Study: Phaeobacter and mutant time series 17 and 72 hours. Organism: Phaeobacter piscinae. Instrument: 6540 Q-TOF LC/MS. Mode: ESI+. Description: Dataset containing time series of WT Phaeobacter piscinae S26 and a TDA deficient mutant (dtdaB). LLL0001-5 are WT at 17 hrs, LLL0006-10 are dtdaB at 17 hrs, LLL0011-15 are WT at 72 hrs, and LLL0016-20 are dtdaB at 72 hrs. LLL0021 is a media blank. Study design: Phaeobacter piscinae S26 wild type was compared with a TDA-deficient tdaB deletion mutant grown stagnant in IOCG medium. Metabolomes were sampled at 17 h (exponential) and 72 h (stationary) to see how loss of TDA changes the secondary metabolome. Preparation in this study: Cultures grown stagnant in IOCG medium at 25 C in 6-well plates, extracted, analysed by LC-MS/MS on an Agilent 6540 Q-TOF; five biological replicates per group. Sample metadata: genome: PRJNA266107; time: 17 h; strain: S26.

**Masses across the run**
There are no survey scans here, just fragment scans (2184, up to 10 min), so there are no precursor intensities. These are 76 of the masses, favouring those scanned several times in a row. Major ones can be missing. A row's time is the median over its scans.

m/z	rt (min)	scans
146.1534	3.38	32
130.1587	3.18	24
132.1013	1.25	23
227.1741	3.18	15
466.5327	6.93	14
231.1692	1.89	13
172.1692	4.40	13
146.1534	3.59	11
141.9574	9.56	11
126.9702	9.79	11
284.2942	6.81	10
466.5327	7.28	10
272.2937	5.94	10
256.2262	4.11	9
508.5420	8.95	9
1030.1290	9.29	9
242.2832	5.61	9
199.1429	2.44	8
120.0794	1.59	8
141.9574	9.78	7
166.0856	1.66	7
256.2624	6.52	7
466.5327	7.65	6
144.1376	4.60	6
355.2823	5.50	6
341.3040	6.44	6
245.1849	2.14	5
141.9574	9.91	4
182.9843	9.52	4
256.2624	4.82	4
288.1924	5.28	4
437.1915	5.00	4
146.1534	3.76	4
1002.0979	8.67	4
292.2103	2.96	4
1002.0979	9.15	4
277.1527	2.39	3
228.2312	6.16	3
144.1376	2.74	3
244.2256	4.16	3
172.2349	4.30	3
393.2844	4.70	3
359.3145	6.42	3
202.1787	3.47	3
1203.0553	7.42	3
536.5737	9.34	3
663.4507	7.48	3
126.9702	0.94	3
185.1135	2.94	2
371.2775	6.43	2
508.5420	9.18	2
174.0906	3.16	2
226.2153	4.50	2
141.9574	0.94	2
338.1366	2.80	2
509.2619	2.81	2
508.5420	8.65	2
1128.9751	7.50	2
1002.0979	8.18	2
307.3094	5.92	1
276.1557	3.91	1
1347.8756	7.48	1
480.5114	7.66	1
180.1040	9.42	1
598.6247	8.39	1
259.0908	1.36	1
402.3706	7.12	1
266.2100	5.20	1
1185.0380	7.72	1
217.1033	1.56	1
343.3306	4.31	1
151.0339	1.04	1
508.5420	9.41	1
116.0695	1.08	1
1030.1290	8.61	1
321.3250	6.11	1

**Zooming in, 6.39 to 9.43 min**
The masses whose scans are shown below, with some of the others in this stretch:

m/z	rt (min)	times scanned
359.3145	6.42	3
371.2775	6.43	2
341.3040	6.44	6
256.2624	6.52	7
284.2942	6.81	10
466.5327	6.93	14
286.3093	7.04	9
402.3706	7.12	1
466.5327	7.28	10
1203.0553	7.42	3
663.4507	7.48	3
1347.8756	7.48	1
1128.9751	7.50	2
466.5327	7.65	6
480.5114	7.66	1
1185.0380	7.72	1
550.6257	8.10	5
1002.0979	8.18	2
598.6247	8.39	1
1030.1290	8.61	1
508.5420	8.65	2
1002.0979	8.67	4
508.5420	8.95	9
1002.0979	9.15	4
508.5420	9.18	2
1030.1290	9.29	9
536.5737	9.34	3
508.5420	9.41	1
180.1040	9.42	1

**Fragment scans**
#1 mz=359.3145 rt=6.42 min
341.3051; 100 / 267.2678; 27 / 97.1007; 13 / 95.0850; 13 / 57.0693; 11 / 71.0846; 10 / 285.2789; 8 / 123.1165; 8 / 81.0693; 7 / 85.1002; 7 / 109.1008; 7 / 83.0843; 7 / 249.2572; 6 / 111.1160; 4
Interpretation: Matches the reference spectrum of MG 18:0: C21H42O4, ion [M+H]+.
Assigned peaks:
  m/z 341.3051 C21H41O3+ (H2O lost)
  m/z 285.2789 C18H37O2+ (C3H6O2 lost)
  m/z 267.2678 C18H35O+ (C3H8O3 lost)
  m/z 249.2572 C18H33+
  m/z 123.1165 C9H15+
  m/z 111.1160 C8H15+
  m/z 109.1008 C8H13+
  m/z 97.1007 C7H13+
  m/z 95.0850 C7H11+
  m/z 85.1002 C6H13+
  m/z 83.0843 C6H11+
  m/z 81.0693 C6H9+
  m/z 71.0846 C5H11+
  m/z 57.0693 C4H9+

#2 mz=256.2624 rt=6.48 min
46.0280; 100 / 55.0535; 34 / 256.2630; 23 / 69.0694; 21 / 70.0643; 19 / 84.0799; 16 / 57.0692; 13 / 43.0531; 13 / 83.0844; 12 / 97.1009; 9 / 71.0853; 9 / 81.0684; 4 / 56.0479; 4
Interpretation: Ion C16H34NO+, likely [M+H]+ of C16H33NO; structure open.
Assigned peaks:
  m/z 256.2630 C16H34NO+ (precursor)
  m/z 97.1009 C7H13+
  m/z 84.0799 C5H10N+
  m/z 83.0844 C6H11+
  m/z 71.0853 C5H11+
  m/z 70.0643 C4H8N+
  m/z 69.0694 C5H9+
  m/z 57.0692 C4H9+
  m/z 55.0535 C4H7+
  m/z 46.0280 CH4NO+
  m/z 43.0531 C3H7+
Chance of each structure for C16H33NO [M+H]+:
  N-hexadecylidenehydroxylamine, CCCCCCCCCCCCCCCC=NO (0.06)
  N-pentadecylmethanimine oxide, C=[N+]([O-])CCCCCCCCCCCCCCC (0.05)
  none of these (0.89)

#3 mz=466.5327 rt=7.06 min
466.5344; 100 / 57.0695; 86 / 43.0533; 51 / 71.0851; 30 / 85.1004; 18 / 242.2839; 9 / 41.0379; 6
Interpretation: Composition C32H68N+; not identified further. Class: Organonitrogen compounds.
Assigned peaks:
  m/z 466.5344 C32H68N+ (precursor)
  m/z 242.2839 C16H36N+
  m/z 85.1004 C6H13+
  m/z 71.0851 C5H11+
  m/z 57.0695 C4H9+
  m/z 43.0533 C3H7+
  m/z 41.0379 C3H5+

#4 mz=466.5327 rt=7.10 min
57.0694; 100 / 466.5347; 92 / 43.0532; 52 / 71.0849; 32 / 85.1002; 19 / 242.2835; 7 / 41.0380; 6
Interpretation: Composition C32H68N+; not identified further. Class: Organonitrogen compounds.
Assigned peaks:
  m/z 466.5347 C32H68N+ (precursor)
  m/z 242.2835 C16H36N+
  m/z 85.1002 C6H13+
  m/z 71.0849 C5H11+
  m/z 57.0694 C4H9+
  m/z 43.0532 C3H7+
  m/z 41.0380 C3H5+

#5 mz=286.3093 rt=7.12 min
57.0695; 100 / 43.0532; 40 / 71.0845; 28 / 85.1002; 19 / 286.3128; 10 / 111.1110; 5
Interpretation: Composition C18H40NO+; not identified further.
Assigned peaks:
  m/z 286.3128 C18H40NO+ (precursor)
  m/z 85.1002 C6H13+
  m/z 71.0845 C5H11+
  m/z 57.0695 C4H9+
  m/z 43.0532 C3H7+

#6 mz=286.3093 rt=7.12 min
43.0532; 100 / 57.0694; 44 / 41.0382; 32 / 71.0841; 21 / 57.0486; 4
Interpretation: Composition C18H40NO+; not identified further.
Assigned peaks:
  m/z 57.0694 C4H9+
  m/z 43.0532 C3H7+
  m/z 41.0382 C3H5+

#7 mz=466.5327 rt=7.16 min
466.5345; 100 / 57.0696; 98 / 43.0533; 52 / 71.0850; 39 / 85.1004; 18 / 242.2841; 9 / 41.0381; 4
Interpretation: Composition C32H68N+; not identified further. Class: Organonitrogen compounds.
Assigned peaks:
  m/z 466.5345 C32H68N+ (precursor)
  m/z 242.2841 C16H36N+
  m/z 85.1004 C6H13+
  m/z 71.0850 C5H11+
  m/z 57.0696 C4H9+
  m/z 43.0533 C3H7+
  m/z 41.0381 C3H5+

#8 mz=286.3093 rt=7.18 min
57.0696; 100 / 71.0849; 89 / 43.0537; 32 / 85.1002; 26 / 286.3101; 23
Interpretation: Composition C18H40NO+; not identified further.
Assigned peaks:
  m/z 286.3101 C18H40NO+ (precursor)
  m/z 85.1002 C6H13+
  m/z 71.0849 C5H11+
  m/z 57.0696 C4H9+
  m/z 43.0537 C3H7+

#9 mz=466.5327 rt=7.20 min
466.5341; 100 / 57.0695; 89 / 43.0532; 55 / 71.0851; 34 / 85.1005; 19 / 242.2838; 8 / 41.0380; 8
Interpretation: Composition C32H68N+; not identified further. Class: Organonitrogen compounds.
Assigned peaks:
  m/z 466.5341 C32H68N+ (precursor)
  m/z 242.2838 C16H36N+
  m/z 85.1005 C6H13+
  m/z 71.0851 C5H11+
  m/z 57.0695 C4H9+
  m/z 43.0532 C3H7+
  m/z 41.0380 C3H5+

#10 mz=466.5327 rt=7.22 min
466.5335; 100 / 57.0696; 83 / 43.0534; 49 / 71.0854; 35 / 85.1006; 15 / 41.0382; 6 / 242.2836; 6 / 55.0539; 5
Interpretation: Composition C32H68N+; not identified further. Class: Organonitrogen compounds.
Assigned peaks:
  m/z 466.5335 C32H68N+ (precursor)
  m/z 242.2836 C16H36N+
  m/z 85.1006 C6H13+
  m/z 71.0854 C5H11+
  m/z 57.0696 C4H9+
  m/z 55.0539 C4H7+
  m/z 43.0534 C3H7+
  m/z 41.0382 C3H5+

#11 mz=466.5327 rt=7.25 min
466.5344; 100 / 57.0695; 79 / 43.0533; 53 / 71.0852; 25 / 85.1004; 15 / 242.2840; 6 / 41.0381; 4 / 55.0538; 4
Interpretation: Composition C32H68N+; not identified further. Class: Organonitrogen compounds.
Assigned peaks:
  m/z 466.5344 C32H68N+ (precursor)
  m/z 242.2840 C16H36N+
  m/z 85.1004 C6H13+
  m/z 71.0852 C5H11+
  m/z 57.0695 C4H9+
  m/z 55.0538 C4H7+
  m/z 43.0533 C3H7+
  m/z 41.0381 C3H5+

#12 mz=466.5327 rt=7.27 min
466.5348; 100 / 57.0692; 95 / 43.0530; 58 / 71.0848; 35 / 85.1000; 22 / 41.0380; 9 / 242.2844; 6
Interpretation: Composition C32H68N+; not identified further. Class: Organonitrogen compounds.
Assigned peaks:
  m/z 466.5348 C32H68N+ (precursor)
  m/z 242.2844 C16H36N+
  m/z 85.1000 C6H13+
  m/z 71.0848 C5H11+
  m/z 57.0692 C4H9+
  m/z 41.0380 C3H5+

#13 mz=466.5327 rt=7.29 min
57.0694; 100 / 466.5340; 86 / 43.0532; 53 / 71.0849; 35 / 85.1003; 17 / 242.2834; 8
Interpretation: Composition C32H68N+; not identified further. Class: Organonitrogen compounds.
Assigned peaks:
  m/z 466.5340 C32H68N+ (precursor)
  m/z 242.2834 C16H36N+
  m/z 85.1003 C6H13+
  m/z 71.0849 C5H11+
  m/z 57.0694 C4H9+
  m/z 43.0532 C3H7+

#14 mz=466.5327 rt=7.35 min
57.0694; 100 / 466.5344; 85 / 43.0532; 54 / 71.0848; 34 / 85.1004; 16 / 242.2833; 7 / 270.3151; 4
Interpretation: Composition C32H68N+; not identified further. Class: Organonitrogen compounds.
Assigned peaks:
  m/z 466.5344 C32H68N+ (precursor)
  m/z 270.3151 C18H40N+
  m/z 242.2833 C16H36N+
  m/z 85.1004 C6H13+
  m/z 71.0848 C5H11+
  m/z 57.0694 C4H9+
  m/z 43.0532 C3H7+

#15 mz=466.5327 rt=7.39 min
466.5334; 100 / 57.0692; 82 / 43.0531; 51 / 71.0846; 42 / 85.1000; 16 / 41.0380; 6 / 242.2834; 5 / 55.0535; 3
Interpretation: Composition C32H68N+; not identified further. Class: Organonitrogen compounds.
Assigned peaks:
  m/z 466.5334 C32H68N+ (precursor)
  m/z 242.2834 C16H36N+
  m/z 85.1000 C6H13+
  m/z 71.0846 C5H11+
  m/z 57.0692 C4H9+
  m/z 55.0535 C4H7+
  m/z 43.0531 C3H7+
  m/z 41.0380 C3H5+

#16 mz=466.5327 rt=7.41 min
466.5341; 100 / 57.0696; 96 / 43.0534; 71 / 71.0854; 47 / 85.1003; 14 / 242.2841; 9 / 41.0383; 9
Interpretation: Composition C32H68N+; not identified further. Class: Organonitrogen compounds.
Assigned peaks:
  m/z 466.5341 C32H68N+ (precursor)
  m/z 242.2841 C16H36N+
  m/z 85.1003 C6H13+
  m/z 71.0854 C5H11+
  m/z 57.0696 C4H9+
  m/z 43.0534 C3H7+
  m/z 41.0383 C3H5+

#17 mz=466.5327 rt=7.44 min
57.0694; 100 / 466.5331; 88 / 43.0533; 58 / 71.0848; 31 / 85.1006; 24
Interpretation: Composition C32H68N+; not identified further. Class: Organonitrogen compounds.
Assigned peaks:
  m/z 466.5331 C32H68N+ (precursor)
  m/z 85.1006 C6H13+
  m/z 71.0848 C5H11+
  m/z 57.0694 C4H9+
  m/z 43.0533 C3H7+

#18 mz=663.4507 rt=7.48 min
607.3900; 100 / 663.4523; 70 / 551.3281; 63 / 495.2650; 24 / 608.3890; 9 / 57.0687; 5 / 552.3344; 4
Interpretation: [M+H]+ of C42H63O4P. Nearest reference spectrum Tris(2,4-di-tert-butylphenyl)phosphate, CC(C)(C)c1cc(C(C)(C)C)ccc1OP(=O)(Oc1ccc(C(C)(C)C)cc1C(C)(C)C)Oc1ccc(C(C)(C)C)cc1C(C)(C)C; the fit is partial, so an isomer is as likely. Compound class: Organic phosphoric acids and derivatives.
Assigned peaks:
  m/z 663.4523 C42H64O4P+ (precursor)
  m/z 607.3900 C38H56O4P+ (C4H8 lost)
  m/z 551.3281 C34H48O4P+
  m/z 495.2650 C30H40O4P+

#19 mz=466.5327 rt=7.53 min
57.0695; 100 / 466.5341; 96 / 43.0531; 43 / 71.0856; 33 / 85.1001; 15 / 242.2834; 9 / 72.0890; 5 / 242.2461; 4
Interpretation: Composition C32H68N+; not identified further. Class: Organonitrogen compounds.
Assigned peaks:
  m/z 466.5341 C32H68N+ (precursor)
  m/z 242.2834 C16H36N+
  m/z 85.1001 C6H13+
  m/z 71.0856 C5H11+
  m/z 57.0695 C4H9+
  m/z 43.0531 C3H7+

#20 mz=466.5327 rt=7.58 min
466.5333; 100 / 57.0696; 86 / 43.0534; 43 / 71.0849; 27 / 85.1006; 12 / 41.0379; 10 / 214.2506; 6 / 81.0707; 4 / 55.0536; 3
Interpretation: Composition C32H68N+; not identified further. Class: Organonitrogen compounds.
Assigned peaks:
  m/z 466.5333 C32H68N+ (precursor)
  m/z 85.1006 C6H13+
  m/z 71.0849 C5H11+
  m/z 57.0696 C4H9+
  m/z 55.0536 C4H7+
  m/z 43.0534 C3H7+
  m/z 41.0379 C3H5+

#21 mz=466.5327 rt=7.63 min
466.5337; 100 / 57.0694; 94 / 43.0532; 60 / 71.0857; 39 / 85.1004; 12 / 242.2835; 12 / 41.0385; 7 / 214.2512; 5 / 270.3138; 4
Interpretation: Composition C32H68N+; not identified further. Class: Organonitrogen compounds.
Assigned peaks:
  m/z 466.5337 C32H68N+ (precursor)
  m/z 270.3138 C18H40N+
  m/z 242.2835 C16H36N+
  m/z 214.2512 C14H32N+
  m/z 85.1004 C6H13+
  m/z 71.0857 C5H11+
  m/z 57.0694 C4H9+
  m/z 43.0532 C3H7+
  m/z 41.0385 C3H5+

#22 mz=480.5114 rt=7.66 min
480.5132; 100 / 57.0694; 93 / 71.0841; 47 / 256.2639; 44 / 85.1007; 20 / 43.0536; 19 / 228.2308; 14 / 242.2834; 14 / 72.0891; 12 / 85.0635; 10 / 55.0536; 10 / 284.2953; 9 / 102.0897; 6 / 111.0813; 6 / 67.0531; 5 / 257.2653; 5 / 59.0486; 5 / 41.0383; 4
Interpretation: Ion C32H66NO+, likely [M+H]+ of C32H65NO; structure open. Class: Fatty Acyls.
Assigned peaks:
  m/z 480.5132 C32H66NO+ (precursor)
  m/z 284.2953 C18H38NO+
  m/z 256.2639 C16H34NO+
  m/z 242.2834 C16H36N+
  m/z 228.2308 C14H30NO+
  m/z 111.0813 C7H11O+
  m/z 85.1007 C6H13+
  m/z 67.0531 C5H7+
  m/z 59.0486 C3H7O+
  m/z 57.0694 C4H9+
  m/z 55.0536 C4H7+
  m/z 43.0536 C3H7+
  m/z 41.0383 C3H5+

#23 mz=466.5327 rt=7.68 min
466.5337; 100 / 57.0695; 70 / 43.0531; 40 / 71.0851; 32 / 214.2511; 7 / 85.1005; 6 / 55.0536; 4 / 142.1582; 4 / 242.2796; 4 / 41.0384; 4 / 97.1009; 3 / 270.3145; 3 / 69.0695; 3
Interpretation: Composition C32H68N+; not identified further.
Assigned peaks:
  m/z 466.5337 C32H68N+ (precursor)
  m/z 270.3145 C18H40N+
  m/z 142.1582 C9H20N+
  m/z 97.1009 C7H13+
  m/z 85.1005 C6H13+
  m/z 71.0851 C5H11+
  m/z 69.0695 C5H9+
  m/z 57.0695 C4H9+
  m/z 55.0536 C4H7+
  m/z 43.0531 C3H7+
  m/z 41.0384 C3H5+

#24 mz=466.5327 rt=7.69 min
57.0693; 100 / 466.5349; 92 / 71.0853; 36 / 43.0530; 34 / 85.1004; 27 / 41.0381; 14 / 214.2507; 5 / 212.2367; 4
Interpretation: Composition C32H68N+; not identified further. Class: Organonitrogen compounds.
Assigned peaks:
  m/z 466.5349 C32H68N+ (precursor)
  m/z 212.2367 C14H30N+
  m/z 85.1004 C6H13+
  m/z 71.0853 C5H11+
  m/z 57.0693 C4H9+
  m/z 43.0530 C3H7+
  m/z 41.0381 C3H5+

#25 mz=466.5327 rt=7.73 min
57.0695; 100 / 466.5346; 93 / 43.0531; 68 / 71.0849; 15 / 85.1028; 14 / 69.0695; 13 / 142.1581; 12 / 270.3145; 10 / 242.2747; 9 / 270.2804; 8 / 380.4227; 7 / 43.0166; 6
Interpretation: Composition C32H68N+; not identified further. Class: Organonitrogen compounds.
Assigned peaks:
  m/z 466.5346 C32H68N+ (precursor)
  m/z 380.4227 C26H54N+ (C6H14 lost)
  m/z 270.3145 C18H40N+
  m/z 142.1581 C9H20N+
  m/z 71.0849 C5H11+
  m/z 69.0695 C5H9+
  m/z 57.0695 C4H9+
  m/z 43.0531 C3H7+

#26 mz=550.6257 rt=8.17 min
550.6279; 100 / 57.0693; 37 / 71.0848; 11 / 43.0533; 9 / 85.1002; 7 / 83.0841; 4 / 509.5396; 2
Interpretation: Composition C38H80N+; not identified further. Class: Organonitrogen compounds.
Assigned peaks:
  m/z 550.6279 C38H80N+ (precursor)
  m/z 85.1002 C6H13+
  m/z 71.0848 C5H11+
  m/z 57.0693 C4H9+
  m/z 43.0533 C3H7+

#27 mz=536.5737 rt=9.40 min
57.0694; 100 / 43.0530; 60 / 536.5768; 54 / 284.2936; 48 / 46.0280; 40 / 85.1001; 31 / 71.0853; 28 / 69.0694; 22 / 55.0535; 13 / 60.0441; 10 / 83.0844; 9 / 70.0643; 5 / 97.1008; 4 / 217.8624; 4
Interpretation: Composition C36H74NO+; not identified further.
Assigned peaks:
  m/z 536.5768 C36H74NO+ (precursor)
  m/z 284.2936 C18H38NO+
  m/z 97.1008 C7H13+
  m/z 85.1001 C6H13+
  m/z 83.0844 C6H11+
  m/z 71.0853 C5H11+
  m/z 70.0643 C4H8N+
  m/z 69.0694 C5H9+
  m/z 60.0441 C2H6NO+
  m/z 57.0694 C4H9+
  m/z 55.0535 C4H7+
  m/z 46.0280 CH4NO+
  m/z 43.0530 C3H7+

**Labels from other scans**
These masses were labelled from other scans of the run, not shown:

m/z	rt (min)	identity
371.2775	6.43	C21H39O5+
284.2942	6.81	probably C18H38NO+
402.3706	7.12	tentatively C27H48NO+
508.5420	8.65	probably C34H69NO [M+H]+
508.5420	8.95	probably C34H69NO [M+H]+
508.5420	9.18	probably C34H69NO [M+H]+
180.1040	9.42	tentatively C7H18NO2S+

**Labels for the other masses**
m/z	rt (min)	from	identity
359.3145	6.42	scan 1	putatively MG 18:0, C21H42O4 [M+H]+
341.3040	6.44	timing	probably [M+H-H2O]+ of the molecule that gives 359.3145 (putatively MG 18:0)
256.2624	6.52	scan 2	probably C16H33NO [M+H]+
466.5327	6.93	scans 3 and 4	C32H68N+
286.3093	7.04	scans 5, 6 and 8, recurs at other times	C18H40NO+ (perhaps background, or a peak's tail)
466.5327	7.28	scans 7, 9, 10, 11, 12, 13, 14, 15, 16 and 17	C32H68N+
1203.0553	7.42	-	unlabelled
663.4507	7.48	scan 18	tentatively Tris(2,4-di-tert-butylphenyl)phosphate or an isomer, C42H63O4P [M+H]+, usually a lab contaminant
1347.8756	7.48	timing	probably [2M+Na]+ of the molecule that gives 663.4507 (tentatively Tris(2,4-di-tert-butylphenyl)phosphate or an isomer), usually a lab contaminant
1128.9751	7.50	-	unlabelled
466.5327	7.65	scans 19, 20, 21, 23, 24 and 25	C32H68N+
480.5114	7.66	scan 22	probably C32H65NO [M+H]+
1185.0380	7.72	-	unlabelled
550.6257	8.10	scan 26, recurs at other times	C38H80N+ (perhaps background, or a peak's tail)
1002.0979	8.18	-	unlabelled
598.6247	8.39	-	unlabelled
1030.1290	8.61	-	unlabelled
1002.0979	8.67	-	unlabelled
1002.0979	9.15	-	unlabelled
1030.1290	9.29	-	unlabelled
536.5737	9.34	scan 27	C36H74NO+
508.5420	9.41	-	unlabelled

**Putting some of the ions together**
- At 6.42 min, 2 masses probably come from one molecule, putatively MG 18:0 (C21H42O4): 359.3145 [M+H]+ and 341.3040 [M+H-H2O]+.
- At 7.48 min, 2 masses probably come from one molecule, tentatively Tris(2,4-di-tert-butylphenyl)phosphate or an isomer (C42H63O4P), usually a lab contaminant: 663.4507 [M+H]+ and 1347.8756 [2M+Na]+.